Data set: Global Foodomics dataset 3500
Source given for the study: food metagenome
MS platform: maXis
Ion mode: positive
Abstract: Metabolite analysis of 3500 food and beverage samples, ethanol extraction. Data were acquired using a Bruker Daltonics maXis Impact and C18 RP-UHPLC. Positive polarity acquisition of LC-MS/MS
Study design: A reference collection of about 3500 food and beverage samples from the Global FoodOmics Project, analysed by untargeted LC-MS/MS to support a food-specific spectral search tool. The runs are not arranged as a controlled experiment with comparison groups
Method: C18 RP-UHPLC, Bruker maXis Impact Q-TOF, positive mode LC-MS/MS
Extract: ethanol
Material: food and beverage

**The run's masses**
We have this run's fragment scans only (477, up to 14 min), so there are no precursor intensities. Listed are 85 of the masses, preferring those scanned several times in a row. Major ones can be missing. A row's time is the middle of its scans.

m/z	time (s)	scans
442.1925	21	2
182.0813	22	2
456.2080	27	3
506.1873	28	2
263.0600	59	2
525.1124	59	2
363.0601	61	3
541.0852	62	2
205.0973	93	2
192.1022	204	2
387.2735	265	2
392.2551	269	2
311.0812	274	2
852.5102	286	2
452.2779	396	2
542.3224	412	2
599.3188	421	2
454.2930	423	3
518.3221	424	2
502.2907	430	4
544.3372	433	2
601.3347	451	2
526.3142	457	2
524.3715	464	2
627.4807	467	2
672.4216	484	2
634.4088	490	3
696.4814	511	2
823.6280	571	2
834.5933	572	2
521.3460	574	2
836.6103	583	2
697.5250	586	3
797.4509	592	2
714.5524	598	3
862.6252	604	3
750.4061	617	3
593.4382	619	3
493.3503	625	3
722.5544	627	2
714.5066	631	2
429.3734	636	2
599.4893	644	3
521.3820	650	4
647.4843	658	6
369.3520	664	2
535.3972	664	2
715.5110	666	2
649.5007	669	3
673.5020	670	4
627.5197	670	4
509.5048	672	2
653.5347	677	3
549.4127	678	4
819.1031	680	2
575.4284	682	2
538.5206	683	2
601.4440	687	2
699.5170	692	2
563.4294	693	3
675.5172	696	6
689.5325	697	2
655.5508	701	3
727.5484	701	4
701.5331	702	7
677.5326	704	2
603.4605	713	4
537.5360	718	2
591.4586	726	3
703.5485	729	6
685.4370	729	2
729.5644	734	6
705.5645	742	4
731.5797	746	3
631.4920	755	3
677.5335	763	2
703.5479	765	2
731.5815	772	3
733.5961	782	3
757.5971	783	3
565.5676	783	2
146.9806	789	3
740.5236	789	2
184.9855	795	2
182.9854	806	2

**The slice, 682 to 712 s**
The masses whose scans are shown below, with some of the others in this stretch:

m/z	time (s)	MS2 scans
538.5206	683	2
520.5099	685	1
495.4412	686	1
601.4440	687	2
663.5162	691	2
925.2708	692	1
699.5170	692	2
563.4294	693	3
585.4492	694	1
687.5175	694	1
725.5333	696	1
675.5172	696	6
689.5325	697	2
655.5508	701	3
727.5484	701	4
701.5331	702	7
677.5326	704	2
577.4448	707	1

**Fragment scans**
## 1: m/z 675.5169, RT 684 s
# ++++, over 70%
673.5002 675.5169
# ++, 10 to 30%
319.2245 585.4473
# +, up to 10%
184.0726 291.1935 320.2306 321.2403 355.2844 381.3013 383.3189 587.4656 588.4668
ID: Best ion formula, uncertain: C39H72NaO7+. This scan alone may not settle the call.

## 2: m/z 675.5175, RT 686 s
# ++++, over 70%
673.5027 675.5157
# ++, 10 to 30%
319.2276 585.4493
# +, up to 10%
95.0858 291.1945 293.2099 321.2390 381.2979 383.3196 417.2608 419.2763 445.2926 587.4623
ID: Best ion formula, uncertain: C39H72NaO7+. This scan alone may not settle the call.

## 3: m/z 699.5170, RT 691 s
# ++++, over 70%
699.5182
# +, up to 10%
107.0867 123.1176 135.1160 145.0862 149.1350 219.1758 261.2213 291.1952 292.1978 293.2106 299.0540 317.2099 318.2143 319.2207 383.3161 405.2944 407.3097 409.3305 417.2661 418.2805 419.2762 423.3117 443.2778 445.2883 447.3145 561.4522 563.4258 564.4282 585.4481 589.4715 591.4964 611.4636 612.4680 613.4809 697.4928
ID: Assigned product ions: 611.4636 C37H64NaO5+, 317.2099 C18H30NaO3+, 291.1952 C18H27O3+. Best ion formula, uncertain: C41H72NaO7+. Confidence 0.69.

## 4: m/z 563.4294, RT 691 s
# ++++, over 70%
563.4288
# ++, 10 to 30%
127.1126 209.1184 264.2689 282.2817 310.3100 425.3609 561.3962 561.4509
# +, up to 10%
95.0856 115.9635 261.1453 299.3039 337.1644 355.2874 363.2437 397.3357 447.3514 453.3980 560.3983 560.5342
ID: Composition C32H60NaO6+; not identified further. This scan alone may not settle the call.

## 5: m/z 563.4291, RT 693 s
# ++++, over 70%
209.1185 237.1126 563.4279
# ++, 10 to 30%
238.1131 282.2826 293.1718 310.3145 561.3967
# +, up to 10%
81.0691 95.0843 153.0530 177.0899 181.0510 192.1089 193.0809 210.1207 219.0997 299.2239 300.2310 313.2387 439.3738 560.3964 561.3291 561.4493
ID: Composition C32H60NaO6+; not identified further. This scan alone may not settle the call.

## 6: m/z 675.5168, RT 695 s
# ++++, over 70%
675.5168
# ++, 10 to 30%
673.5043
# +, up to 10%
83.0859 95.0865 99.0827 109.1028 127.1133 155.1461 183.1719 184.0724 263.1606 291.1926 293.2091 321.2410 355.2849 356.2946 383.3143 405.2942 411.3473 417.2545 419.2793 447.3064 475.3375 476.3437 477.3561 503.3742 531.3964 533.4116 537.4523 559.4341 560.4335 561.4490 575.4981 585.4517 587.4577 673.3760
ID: Best ion formula, uncertain: C39H72NaO7+. This scan alone may not settle the call. Confidence 0.90.

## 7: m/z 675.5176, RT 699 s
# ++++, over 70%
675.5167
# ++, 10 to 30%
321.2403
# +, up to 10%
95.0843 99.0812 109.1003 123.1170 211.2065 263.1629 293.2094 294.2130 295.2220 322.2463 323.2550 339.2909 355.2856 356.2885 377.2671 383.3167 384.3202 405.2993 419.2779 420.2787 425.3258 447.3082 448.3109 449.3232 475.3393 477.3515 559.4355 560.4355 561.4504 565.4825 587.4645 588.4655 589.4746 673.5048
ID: Fragments: 587.4645 C35H64NaO5+, 447.3082 C25H44NaO5+, 321.2403 C18H34NaO3+, 293.2094 C16H30NaO3+. Best ion formula, uncertain: C39H72NaO7+.

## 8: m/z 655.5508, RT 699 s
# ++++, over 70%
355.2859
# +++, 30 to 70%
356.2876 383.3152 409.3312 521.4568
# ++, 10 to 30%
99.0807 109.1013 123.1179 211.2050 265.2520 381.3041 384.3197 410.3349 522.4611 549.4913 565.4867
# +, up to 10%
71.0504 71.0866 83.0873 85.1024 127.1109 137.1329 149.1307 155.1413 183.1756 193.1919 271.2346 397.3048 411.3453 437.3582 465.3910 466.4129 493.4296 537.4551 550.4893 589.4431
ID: Assigned ions: 521.4568 C33H61O4+, 409.3312 C25H45O4+, 383.3152 C23H43O4+, 355.2859 C21H39O4+. Best ion formula, uncertain: C39H75O7+.

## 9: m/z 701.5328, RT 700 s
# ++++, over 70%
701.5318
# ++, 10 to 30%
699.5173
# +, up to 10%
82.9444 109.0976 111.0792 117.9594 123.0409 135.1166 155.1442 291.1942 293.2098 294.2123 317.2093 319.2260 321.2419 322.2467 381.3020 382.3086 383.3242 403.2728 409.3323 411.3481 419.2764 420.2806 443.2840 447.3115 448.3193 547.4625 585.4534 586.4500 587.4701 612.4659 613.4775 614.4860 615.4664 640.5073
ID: Best ion formula, uncertain: C41H74NaO7+. This scan alone may not settle the call.

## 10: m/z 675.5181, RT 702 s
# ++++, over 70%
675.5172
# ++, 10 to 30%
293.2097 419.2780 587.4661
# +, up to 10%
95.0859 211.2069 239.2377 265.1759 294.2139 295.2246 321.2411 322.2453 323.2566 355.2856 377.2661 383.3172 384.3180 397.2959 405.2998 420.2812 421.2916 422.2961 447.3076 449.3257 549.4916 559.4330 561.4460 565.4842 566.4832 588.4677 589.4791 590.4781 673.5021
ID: Peaks explained: 419.2780 C23H40NaO5+, 383.3172 C23H43O4+, 293.2097 C16H30NaO3+. Best ion formula, uncertain: C39H72NaO7+.

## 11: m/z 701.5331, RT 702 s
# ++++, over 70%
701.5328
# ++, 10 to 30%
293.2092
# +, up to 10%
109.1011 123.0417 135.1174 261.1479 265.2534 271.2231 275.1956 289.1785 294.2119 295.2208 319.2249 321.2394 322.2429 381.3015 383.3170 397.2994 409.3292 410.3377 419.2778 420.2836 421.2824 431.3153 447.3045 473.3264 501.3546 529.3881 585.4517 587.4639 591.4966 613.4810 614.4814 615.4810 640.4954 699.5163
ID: Best ion formula, uncertain: C41H74NaO7+.

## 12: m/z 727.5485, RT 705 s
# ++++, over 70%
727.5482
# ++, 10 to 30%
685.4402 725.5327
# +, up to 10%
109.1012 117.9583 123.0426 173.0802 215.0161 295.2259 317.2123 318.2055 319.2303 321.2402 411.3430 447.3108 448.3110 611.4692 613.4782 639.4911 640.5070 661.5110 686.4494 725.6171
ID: Best ion formula, uncertain: C43H76NaO7+. This scan alone may not settle the call.

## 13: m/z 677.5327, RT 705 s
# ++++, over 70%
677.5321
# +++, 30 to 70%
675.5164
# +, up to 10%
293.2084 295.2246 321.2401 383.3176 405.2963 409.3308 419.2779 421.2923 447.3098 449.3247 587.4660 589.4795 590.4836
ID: Best ion formula, uncertain: C39H74NaO7+.

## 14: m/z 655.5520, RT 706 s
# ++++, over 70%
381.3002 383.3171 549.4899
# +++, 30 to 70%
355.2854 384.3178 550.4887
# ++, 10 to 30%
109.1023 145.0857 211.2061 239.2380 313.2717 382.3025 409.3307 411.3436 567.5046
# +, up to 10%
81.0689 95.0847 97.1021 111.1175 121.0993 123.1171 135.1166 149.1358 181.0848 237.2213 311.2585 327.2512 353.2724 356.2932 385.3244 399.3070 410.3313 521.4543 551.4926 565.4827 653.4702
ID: Fragment formulas: 383.3171 C23H43O4+, 381.3002 C23H41O4+. Best ion formula, uncertain: C39H75O7+.

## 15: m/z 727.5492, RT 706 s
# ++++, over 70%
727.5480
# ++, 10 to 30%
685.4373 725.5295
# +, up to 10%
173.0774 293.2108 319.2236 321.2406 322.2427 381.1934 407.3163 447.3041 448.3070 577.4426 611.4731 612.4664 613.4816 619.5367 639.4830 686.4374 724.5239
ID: Best ion formula, uncertain: C43H76NaO7+. This scan alone may not settle the call.

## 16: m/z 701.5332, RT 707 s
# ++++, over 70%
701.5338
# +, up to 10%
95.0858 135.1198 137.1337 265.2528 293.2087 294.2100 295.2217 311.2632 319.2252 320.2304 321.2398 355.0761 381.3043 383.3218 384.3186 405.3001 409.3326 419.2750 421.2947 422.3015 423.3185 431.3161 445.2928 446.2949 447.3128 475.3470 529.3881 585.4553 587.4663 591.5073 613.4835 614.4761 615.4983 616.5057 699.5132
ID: Best ion formula, uncertain: C41H74NaO7+.

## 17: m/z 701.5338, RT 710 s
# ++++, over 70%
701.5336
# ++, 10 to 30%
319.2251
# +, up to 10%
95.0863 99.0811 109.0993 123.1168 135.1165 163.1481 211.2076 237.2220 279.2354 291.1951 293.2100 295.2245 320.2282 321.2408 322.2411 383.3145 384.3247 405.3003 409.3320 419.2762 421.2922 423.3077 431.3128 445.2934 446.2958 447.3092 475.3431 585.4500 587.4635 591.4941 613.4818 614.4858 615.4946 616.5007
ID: Peaks explained: 615.4946 C37H68NaO5+, 445.2934 C25H42NaO5+, 383.3145 C21H44NaO4+, 321.2408 C18H34NaO3+, 319.2251 C18H32NaO3+, 293.2100 C16H30NaO3+. Best ion formula, uncertain: C41H74NaO7+.

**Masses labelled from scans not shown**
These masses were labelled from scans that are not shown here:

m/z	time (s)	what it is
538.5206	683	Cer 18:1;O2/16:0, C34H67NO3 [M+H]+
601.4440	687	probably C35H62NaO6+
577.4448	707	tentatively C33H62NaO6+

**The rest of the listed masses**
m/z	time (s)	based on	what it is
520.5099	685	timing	probably [M+H-H2O]+ of the molecule that gives 538.5206 (Cer 18:1;O2/16:0)
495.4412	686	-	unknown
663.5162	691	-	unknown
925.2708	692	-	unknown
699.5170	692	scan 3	tentatively C41H72NaO7+
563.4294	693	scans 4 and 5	probably C32H60NaO6+
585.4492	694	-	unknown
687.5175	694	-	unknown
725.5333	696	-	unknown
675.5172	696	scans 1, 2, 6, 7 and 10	tentatively C39H72NaO7+
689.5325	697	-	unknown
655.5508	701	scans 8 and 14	tentatively C39H75O7+
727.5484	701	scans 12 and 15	tentatively C43H76NaO7+
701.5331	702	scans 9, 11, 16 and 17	tentatively C41H74NaO7+
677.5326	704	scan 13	tentatively C39H74NaO7+

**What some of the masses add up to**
- At 683 s, 2 masses probably come from one molecule, Cer 18:1;O2/16:0 (C34H67NO3): 538.5206 [M+H]+ and 520.5099 [M+H-H2O]+.